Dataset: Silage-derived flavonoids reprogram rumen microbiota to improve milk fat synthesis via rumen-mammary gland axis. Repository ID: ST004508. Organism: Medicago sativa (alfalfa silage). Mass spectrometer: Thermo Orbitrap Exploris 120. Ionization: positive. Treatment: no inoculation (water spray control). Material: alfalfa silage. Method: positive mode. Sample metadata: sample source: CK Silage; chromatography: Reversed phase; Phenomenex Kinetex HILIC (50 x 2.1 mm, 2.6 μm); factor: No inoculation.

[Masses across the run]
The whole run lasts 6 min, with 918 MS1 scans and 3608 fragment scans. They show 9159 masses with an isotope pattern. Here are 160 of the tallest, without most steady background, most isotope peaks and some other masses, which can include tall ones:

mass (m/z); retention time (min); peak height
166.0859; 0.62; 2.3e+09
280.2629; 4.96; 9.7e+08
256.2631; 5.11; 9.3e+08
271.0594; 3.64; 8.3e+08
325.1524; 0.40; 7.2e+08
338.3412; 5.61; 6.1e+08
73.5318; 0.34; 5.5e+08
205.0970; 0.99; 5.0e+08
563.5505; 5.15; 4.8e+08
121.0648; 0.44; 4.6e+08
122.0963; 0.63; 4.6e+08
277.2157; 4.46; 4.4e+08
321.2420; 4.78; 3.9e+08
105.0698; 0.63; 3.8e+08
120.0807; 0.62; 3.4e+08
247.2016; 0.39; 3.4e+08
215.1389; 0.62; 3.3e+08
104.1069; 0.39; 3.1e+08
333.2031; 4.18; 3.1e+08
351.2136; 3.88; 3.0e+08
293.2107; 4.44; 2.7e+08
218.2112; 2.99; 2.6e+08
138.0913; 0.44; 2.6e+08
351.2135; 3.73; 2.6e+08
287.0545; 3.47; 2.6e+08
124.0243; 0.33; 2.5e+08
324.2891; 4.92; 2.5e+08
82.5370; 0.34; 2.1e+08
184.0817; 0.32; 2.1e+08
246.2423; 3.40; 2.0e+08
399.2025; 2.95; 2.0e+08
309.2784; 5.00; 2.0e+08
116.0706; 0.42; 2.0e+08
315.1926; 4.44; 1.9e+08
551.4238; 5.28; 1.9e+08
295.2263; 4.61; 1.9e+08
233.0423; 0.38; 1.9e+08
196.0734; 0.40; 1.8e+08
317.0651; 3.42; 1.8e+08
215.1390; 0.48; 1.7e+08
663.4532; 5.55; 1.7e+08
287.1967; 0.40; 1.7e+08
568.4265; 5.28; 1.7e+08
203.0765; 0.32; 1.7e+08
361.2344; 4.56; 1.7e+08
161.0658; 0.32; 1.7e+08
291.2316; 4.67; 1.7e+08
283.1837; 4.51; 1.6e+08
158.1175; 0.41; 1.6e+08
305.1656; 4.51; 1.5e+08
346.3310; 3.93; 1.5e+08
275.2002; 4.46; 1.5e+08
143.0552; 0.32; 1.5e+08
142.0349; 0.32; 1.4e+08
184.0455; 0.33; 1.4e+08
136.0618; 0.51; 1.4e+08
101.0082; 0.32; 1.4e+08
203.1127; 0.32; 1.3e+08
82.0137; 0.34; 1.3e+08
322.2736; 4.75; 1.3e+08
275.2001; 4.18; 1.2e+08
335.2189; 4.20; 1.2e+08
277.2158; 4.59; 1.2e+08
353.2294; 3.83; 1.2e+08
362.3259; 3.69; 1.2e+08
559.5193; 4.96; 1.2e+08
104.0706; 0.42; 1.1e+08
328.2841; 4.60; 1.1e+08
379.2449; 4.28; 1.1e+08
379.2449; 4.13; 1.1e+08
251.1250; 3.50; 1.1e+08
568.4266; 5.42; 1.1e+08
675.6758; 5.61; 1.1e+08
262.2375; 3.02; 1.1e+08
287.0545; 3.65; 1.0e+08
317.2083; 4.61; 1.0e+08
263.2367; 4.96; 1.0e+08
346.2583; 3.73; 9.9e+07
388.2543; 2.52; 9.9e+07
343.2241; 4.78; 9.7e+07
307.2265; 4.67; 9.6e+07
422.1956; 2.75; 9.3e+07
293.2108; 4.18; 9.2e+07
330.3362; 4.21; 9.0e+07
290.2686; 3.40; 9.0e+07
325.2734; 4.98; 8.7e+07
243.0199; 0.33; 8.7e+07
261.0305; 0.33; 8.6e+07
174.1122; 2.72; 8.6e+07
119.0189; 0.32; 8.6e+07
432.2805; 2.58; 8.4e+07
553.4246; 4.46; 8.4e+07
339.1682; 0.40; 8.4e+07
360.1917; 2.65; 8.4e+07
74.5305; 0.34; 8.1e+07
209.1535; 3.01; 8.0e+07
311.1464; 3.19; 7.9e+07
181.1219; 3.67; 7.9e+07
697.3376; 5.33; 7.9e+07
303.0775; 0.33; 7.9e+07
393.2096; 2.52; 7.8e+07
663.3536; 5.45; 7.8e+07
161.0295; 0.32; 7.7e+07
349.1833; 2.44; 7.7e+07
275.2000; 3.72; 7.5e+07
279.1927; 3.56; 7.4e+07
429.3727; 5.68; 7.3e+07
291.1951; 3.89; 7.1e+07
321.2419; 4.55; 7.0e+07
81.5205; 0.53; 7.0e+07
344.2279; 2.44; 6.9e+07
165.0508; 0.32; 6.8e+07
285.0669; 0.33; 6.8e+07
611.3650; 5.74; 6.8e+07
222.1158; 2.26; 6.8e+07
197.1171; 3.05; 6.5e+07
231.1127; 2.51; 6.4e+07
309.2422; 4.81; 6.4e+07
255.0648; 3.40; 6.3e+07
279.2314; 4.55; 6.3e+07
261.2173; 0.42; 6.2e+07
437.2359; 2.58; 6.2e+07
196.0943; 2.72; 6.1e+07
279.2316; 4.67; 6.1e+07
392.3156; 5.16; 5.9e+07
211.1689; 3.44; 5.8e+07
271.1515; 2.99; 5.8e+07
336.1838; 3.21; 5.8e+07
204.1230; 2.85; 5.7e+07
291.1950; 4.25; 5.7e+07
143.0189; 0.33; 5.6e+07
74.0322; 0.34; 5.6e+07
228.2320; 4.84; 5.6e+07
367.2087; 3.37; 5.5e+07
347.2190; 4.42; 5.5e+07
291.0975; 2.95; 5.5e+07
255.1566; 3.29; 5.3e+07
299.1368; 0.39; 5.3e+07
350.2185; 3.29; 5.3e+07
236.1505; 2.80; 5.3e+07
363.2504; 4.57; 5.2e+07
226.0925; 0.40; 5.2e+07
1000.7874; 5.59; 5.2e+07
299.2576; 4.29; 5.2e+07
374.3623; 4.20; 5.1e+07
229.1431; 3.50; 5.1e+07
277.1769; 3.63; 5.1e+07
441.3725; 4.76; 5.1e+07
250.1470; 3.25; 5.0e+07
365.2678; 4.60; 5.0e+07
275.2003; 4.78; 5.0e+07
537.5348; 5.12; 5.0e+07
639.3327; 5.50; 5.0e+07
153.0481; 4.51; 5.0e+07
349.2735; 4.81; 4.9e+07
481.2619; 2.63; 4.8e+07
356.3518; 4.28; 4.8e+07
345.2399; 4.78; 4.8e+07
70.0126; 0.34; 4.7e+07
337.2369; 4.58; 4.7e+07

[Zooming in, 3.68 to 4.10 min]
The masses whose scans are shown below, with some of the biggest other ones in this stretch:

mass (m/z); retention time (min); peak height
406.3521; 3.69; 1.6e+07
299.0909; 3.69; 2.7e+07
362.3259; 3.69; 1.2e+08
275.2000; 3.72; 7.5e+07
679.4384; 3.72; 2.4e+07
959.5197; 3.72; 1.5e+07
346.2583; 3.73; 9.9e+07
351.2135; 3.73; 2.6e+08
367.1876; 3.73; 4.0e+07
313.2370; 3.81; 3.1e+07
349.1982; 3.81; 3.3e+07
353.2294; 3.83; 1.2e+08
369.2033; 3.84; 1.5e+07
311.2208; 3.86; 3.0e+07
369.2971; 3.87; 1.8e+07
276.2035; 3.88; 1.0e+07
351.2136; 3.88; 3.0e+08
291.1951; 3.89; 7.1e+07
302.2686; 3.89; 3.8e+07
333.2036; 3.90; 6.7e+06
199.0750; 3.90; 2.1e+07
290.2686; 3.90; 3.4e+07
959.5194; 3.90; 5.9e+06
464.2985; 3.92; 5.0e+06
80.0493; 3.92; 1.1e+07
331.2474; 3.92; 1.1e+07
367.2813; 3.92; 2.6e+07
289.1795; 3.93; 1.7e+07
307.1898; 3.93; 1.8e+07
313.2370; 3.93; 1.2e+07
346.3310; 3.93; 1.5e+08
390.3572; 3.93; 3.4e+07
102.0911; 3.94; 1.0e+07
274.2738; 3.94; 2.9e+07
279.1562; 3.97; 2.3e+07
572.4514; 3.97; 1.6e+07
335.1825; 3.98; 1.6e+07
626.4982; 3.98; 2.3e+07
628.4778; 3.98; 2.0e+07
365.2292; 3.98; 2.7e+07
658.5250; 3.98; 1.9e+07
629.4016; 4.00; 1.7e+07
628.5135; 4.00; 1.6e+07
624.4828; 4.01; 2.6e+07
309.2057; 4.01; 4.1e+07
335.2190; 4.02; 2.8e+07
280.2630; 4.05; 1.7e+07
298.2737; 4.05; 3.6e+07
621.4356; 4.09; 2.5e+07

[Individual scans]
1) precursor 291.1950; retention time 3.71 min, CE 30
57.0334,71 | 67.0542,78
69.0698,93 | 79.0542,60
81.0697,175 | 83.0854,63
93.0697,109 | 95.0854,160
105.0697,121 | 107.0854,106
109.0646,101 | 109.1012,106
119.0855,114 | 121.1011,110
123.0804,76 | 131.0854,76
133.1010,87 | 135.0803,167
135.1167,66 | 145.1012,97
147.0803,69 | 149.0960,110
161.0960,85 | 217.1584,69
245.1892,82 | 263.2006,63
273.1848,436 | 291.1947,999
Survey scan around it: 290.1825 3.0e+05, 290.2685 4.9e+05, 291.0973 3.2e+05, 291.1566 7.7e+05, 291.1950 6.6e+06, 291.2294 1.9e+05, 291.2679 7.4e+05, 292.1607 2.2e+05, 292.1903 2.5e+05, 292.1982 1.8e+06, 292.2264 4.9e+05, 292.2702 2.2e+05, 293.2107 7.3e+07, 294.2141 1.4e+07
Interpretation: Assigned ions: 273.1848 C18H25O2+, 81.0697 C6H9+. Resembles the [M+H-2H2O]+ spectrum of FA 18:2;O3 (m/z 293.2111); the precursor differs by -H2. That gives C18H27O3+. The formula is firmer than the structure.

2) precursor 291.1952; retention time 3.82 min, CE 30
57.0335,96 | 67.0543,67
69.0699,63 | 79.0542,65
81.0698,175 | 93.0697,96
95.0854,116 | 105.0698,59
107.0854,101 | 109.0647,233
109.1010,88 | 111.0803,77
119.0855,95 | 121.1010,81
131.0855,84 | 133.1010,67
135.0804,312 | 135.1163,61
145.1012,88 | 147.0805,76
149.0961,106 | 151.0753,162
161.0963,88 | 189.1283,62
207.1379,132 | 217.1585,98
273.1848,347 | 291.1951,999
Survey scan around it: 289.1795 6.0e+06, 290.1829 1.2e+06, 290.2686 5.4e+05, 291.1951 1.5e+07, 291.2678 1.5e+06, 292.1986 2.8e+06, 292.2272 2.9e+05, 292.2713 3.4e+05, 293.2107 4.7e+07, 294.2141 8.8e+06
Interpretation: Assigned product ions: 273.1848 C18H25O2+, 135.0804 C9H11O+, 109.0647 C7H9O+, 81.0698 C6H9+. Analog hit: FA 18:2;O3 | [M+H-2H2O]+ | delta -2.0157 | -H2. Ion formula C18H27O3+. The scaffold is a hypothesis.

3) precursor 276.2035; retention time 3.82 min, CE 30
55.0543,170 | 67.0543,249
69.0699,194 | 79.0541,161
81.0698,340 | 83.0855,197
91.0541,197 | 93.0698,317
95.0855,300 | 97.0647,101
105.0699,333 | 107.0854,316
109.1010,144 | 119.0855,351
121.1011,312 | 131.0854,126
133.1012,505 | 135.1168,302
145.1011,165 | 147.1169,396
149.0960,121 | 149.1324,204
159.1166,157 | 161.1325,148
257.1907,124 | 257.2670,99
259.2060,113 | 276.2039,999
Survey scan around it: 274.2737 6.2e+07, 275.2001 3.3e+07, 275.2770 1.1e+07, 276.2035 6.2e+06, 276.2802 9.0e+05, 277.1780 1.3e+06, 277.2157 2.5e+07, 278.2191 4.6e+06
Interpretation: Small ions: 135.1168 C10H15+, 121.1011 C9H13+, 107.0854 C8H11+, 93.0698 C7H9+, 81.0698 C6H9+.

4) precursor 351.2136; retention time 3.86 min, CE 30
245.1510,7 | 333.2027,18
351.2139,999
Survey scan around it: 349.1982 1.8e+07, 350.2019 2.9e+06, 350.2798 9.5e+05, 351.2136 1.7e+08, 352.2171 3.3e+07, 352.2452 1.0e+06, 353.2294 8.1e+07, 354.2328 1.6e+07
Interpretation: Neutral losses: H2O to 333.2027. Fragment formulas: 333.2027 C18H30NaO4+, 245.1510 C14H22NaO2+. Ion formula probably C18H32NaO5+. Confidence 0.74.

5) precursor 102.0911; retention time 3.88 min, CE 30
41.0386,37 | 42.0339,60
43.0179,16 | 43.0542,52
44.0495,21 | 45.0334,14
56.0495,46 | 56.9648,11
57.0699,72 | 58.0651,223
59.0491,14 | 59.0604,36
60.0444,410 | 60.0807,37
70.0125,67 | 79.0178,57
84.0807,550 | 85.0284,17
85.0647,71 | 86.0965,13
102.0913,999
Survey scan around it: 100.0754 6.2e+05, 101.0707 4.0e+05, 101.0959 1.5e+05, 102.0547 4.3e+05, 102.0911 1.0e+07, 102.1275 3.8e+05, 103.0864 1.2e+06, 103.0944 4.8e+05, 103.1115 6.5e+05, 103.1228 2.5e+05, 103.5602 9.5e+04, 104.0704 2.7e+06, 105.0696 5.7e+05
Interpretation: Fragment formulas: 84.0807 C5H10N+, 60.0444 C2H6NO+. Ion formula C5H12NO+; adduct and structure open. Confidence 0.98.

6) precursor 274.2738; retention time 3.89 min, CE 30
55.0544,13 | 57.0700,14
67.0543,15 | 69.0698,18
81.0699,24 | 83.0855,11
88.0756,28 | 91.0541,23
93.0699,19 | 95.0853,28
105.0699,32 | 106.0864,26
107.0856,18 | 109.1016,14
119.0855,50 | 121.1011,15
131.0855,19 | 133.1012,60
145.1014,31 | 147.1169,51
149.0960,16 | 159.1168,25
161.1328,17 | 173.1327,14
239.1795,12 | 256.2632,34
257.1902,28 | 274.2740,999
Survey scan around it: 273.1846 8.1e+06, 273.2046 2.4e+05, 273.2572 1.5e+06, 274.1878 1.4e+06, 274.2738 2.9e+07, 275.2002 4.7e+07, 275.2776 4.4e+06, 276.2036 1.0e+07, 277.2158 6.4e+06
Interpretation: Neutral losses: H2O to 256.2632. Assigned ions: 256.2632 C16H34NO+, 107.0856 C8H11+, 95.0853 C7H11+, 93.0699 C7H9+, 81.0699 C6H9+, 69.0698 C5H9+. Ion formula C16H36NO2+; adduct and structure open.

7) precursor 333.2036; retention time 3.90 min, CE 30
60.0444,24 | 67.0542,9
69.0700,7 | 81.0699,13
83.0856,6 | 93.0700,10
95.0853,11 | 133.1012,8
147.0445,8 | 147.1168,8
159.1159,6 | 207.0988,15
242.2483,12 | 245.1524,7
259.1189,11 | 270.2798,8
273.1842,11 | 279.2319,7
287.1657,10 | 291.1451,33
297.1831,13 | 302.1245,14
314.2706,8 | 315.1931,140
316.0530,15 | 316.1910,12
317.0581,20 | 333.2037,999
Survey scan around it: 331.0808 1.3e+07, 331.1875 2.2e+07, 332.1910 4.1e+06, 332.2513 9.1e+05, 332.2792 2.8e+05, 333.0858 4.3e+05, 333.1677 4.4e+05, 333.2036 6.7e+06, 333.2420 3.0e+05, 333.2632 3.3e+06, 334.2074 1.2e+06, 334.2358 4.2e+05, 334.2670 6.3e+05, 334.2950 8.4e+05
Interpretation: Fragment formulas: 315.1931 C18H28NaO3+, 273.1842 C18H25O2+, 207.0988 C10H16NaO3+, 95.0853 C7H11+, 93.0700 C7H9+, 81.0699 C6H9+. Ion C18H30NaO4+, likely [M+Na]+ of C18H30O4; structure open. Confidence 0.93.

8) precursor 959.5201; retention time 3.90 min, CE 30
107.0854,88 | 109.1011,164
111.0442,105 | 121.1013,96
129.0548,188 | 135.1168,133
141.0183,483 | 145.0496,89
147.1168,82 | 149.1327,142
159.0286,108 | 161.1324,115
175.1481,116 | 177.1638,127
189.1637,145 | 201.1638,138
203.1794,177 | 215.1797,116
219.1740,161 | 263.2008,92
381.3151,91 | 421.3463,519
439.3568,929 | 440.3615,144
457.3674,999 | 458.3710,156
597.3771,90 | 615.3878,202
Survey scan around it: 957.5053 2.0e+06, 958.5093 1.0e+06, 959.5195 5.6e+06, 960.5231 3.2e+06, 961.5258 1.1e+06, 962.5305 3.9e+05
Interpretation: Fragments: 615.3878 C36H55O8+, 457.3674 C30H49O3+, 439.3568 C30H47O2+, 421.3463 C30H45O+, 141.0183 C6H5O4+, 129.0548 C6H9O3+. Ion C48H79O19+, likely [M+H]+ of C48H78O19; structure open. Confidence 0.96.
Chance of each structure for C48H78O19 [M+H]+:
  CC1OC(OC2C(OC3C(OC4CCC5(C)C(CCC6(C)C5CC=C5C7CC(C)(CO)CC(O)C7(C)CCC56C)C4(C)CO)OC(C(=O)O)C(O)C3O)OC(CO)C(O)C2O)C(O)C(O)C1O (0.20)
  soyasaponin A3, CC1OC(OC2C(OC3C(OC4CCC5(C)C(CCC6(C)C5CC=C5C7CC(C)(C)C(O)C(O)C7(C)CCC56C)C4(C)CO)OC(C(=O)O)C(O)C3O)OC(CO)C(O)C2O)C(O)C(O)C1O (0.10)
  something else (0.70)

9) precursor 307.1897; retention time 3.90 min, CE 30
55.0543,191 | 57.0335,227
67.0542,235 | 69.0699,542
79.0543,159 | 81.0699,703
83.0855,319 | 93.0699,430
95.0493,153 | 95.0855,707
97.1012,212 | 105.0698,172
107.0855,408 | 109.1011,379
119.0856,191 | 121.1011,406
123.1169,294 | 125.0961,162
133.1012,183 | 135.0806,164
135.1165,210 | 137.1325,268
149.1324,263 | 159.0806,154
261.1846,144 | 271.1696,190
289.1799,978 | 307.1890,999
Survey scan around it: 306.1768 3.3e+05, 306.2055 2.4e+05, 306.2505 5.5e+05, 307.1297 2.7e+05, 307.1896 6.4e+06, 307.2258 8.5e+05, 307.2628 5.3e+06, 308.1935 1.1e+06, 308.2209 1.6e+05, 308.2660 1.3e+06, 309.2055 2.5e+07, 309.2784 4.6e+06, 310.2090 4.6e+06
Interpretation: Neutral losses: H2O to 289.1799. Assigned ions: 289.1799 C18H25O3+, 107.0855 C8H11+, 95.0855 C7H11+, 93.0699 C7H9+, 81.0699 C6H9+, 69.0699 C5H9+. Ion formula probably C18H27O4+. Confidence 0.70. The spectrum may be mixed.

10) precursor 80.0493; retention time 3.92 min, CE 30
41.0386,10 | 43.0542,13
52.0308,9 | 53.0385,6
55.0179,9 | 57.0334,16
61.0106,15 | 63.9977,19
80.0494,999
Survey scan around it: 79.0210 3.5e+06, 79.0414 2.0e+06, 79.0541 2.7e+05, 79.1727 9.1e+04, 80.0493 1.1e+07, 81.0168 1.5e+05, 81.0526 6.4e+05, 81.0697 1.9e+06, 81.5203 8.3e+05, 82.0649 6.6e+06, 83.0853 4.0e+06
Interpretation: Neutral losses: HCN to 53.0385. Peaks explained: 53.0385 C4H5+, 41.0386 C3H5+. Ion formula probably C5H6N+.

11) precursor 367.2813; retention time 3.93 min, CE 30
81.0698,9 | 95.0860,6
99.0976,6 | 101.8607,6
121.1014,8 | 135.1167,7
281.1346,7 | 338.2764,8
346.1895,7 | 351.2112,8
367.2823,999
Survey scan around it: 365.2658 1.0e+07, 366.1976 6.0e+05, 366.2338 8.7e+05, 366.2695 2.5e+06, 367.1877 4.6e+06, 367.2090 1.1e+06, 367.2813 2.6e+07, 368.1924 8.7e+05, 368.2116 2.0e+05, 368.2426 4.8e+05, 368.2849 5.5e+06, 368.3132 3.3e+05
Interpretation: Ion formula probably C20H40NaO4+. A better scan would help confirm this.

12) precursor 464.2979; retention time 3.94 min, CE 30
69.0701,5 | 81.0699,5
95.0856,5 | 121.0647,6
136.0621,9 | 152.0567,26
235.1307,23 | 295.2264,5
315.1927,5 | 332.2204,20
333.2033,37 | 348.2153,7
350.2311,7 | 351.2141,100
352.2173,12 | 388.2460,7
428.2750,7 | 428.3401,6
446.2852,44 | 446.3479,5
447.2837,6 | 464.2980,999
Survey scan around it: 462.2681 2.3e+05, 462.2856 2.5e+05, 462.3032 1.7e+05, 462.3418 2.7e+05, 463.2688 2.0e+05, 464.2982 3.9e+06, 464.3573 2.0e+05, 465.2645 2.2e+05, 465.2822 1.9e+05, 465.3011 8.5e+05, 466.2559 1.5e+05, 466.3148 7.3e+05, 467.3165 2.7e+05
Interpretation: Fragments: 351.2141 C18H32NaO5+, 333.2033 C18H30NaO4+, 332.2204 C18H31NNaO3+, 235.1307 C12H20NaO3+. Ion C24H43NNaO6+, likely [M+Na]+ of C24H43NO6; structure open. Confidence 0.88.

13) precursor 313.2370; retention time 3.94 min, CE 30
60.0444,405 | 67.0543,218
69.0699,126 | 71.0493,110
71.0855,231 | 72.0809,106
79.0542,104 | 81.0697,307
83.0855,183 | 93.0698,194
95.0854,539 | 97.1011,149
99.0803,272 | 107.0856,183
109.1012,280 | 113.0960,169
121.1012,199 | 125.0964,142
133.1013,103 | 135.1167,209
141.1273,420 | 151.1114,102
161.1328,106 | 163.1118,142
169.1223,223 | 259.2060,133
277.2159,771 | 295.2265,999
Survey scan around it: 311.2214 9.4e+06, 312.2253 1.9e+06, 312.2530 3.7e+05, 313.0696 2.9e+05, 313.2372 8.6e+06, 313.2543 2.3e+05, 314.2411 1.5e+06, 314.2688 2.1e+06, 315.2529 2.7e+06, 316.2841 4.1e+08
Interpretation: Assigned ions: 295.2265 C18H31O3+, 277.2159 C18H29O2+, 95.0854 C7H11+. Ion formula C18H33O4+; adduct and structure open. Confidence 1.00.

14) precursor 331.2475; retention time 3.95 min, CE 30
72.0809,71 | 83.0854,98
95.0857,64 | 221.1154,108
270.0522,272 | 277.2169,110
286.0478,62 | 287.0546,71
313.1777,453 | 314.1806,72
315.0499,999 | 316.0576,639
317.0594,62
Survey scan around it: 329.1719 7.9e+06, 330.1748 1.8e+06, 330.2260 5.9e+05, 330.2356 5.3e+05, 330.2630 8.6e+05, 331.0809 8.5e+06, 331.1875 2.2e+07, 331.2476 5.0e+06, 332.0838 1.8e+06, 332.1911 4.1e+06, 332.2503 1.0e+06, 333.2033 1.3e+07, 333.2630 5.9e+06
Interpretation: Ion formula probably C18H35O5+. Another ion of the same compound would help confirm this. The spectrum may be mixed.

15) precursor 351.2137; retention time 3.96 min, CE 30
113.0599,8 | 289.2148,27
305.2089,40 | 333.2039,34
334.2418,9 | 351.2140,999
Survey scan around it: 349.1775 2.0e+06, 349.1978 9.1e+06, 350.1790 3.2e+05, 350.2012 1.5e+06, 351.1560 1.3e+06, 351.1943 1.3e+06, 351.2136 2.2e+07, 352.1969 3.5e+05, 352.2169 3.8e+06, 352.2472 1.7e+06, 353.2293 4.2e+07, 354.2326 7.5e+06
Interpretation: Peaks explained: 333.2039 C18H30NaO4+, 305.2089 C17H30NaO3+, 289.2148 C17H30NaO2+, 113.0599 C6H9O2+. Ion formula C18H32NaO5+; adduct and structure open. Confidence 0.98.

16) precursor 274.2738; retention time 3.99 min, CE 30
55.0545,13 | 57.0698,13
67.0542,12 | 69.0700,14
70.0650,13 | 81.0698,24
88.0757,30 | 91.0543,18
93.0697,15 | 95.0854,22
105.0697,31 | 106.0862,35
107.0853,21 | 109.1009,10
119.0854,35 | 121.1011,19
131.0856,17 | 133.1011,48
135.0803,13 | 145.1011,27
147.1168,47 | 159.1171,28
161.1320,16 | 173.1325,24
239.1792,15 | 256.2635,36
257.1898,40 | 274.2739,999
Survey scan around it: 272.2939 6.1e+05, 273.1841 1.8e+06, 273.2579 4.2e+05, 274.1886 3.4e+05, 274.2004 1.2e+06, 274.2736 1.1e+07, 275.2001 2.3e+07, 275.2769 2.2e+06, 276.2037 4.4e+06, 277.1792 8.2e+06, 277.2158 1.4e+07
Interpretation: Neutral losses: H2O to 256.2635. Fragments: 256.2635 C16H34NO+, 107.0853 C8H11+, 95.0854 C7H11+, 81.0698 C6H9+. Ion formula C16H36NO2+; adduct and structure open.

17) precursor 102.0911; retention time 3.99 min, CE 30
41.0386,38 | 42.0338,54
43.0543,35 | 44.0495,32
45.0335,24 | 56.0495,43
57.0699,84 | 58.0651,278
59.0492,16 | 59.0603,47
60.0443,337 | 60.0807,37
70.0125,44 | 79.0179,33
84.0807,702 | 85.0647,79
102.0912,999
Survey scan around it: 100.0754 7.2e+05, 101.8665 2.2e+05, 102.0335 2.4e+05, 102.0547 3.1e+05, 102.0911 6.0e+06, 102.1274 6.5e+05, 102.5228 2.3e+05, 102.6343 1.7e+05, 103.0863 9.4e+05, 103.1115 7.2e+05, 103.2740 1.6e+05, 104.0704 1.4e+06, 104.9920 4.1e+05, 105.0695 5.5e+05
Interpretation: Assigned ions: 84.0807 C5H10N+, 60.0443 C2H6NO+, 58.0651 C3H8N+, 57.0699 C4H9+. Ion formula C5H12NO+; adduct and structure open. Confidence 0.98.

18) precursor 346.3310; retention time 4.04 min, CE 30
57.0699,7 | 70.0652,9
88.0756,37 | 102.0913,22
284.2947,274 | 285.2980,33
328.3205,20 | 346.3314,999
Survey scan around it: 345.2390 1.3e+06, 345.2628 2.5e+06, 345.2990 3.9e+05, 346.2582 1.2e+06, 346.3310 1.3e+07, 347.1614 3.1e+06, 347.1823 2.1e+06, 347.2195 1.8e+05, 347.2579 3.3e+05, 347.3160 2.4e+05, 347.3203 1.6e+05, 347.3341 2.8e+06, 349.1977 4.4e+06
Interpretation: Fragments: 284.2947 C18H38NO+, 102.0913 C5H12NO+, 88.0756 C4H10NO+. Tentatively 2-[2-(2-hydroxyethoxy)ethyl-tetradecylamino]ethanol, CCCCCCCCCCCCCCN(CCO)CCOCCO or a related isomer (C20H43NO3, [M+H]+). Confidence 0.54.

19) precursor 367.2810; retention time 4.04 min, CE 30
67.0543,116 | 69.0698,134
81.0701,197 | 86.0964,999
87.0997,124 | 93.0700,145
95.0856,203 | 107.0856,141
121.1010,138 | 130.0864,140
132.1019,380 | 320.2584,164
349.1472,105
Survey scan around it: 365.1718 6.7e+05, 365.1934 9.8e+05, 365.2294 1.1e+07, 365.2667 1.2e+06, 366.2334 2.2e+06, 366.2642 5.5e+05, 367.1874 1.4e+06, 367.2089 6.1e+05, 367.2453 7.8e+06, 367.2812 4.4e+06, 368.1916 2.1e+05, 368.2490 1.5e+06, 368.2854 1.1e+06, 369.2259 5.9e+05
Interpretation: Small ions: 132.1019 C6H14NO2+, 95.0856 C7H11+, 93.0700 C7H9+, 86.0964 C5H12N+, 81.0701 C6H9+. The spectrum may be mixed.

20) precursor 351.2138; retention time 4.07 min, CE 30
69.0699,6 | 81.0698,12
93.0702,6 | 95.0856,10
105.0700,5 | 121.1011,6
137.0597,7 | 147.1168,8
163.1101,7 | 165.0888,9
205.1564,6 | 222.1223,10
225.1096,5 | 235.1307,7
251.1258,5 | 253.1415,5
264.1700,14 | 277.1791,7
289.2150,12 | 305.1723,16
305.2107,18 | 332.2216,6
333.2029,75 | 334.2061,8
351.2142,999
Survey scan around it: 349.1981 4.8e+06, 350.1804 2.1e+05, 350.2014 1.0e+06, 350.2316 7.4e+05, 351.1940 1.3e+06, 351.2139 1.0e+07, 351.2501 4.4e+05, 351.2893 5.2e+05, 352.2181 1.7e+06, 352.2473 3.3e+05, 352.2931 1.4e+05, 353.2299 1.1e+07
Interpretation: Neutral losses: H2O to 333.2029, C2H6O to 305.1723. Fragment formulas: 333.2029 C18H30NaO4+, 305.1723 C16H26NaO4+, 289.2150 C17H30NaO2+. Ion formula probably C18H32NaO5+. Confidence 0.65.

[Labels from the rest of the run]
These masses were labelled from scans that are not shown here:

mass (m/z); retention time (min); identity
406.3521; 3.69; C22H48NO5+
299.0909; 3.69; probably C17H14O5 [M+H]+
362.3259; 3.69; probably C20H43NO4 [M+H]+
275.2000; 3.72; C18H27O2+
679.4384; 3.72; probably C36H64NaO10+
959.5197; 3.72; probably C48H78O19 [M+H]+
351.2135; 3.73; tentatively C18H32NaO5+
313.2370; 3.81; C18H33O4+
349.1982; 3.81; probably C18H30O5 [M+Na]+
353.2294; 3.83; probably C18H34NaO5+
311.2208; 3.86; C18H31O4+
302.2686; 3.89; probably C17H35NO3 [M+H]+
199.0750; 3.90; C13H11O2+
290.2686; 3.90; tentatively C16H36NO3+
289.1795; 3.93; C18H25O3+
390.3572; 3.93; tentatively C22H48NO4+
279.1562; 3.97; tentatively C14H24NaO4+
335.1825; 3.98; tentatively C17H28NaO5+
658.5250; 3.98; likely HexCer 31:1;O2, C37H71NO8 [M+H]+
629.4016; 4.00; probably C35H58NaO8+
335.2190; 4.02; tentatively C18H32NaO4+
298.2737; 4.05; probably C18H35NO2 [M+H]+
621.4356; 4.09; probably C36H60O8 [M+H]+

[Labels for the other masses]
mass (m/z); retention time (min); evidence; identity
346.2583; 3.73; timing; probably [M+NH4]+ of the molecule that gives 351.2135 (tentatively C18H32O5)
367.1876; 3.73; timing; probably [M+K]+ of the molecule that gives 351.2135 (tentatively C18H32O5)
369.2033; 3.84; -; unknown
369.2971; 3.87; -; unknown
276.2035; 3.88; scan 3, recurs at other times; unknown (perhaps background, or a peak's tail)
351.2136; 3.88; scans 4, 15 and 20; tentatively C18H32NaO5+
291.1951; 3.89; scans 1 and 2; C18H27O3+
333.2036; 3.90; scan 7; probably C18H30O4 [M+Na]+
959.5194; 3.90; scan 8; probably C48H78O19 [M+H]+
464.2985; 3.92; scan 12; probably C24H43NO6 [M+Na]+
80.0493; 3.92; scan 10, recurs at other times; tentatively C5H6N+ (perhaps background, or a peak's tail)
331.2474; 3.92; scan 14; tentatively C18H35O5+ (the spectrum may be mixed)
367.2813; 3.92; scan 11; tentatively C20H40NaO4+
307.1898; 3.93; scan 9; tentatively C18H27O4+ (the spectrum may be mixed)
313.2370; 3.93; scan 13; C18H33O4+
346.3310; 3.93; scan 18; tentatively 2-[2-(2-hydroxyethoxy)ethyl-tetradecylamino]ethanol or an isomer, C20H43NO3 [M+H]+, usually a lab contaminant
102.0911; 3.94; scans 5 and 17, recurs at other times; C5H12NO+ (perhaps background, or a peak's tail)
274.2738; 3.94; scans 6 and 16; probably C16H36NO2+
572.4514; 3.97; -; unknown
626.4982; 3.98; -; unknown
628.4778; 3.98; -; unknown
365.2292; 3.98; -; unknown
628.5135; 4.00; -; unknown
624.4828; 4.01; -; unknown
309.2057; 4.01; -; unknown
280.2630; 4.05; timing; probably [M+H-H2O]+ of the molecule that gives 298.2737 (C18H35NO2)

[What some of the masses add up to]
- At 3.73 min, 3 masses probably come from one molecule, C18H32O5: 351.2135 [M+Na]+, 346.2583 [M+NH4]+ and 367.1876 [M+K]+.
- At 4.05 min, 2 masses probably come from one molecule, C18H35NO2: 298.2737 [M+H]+ and 280.2630 [M+H-H2O]+.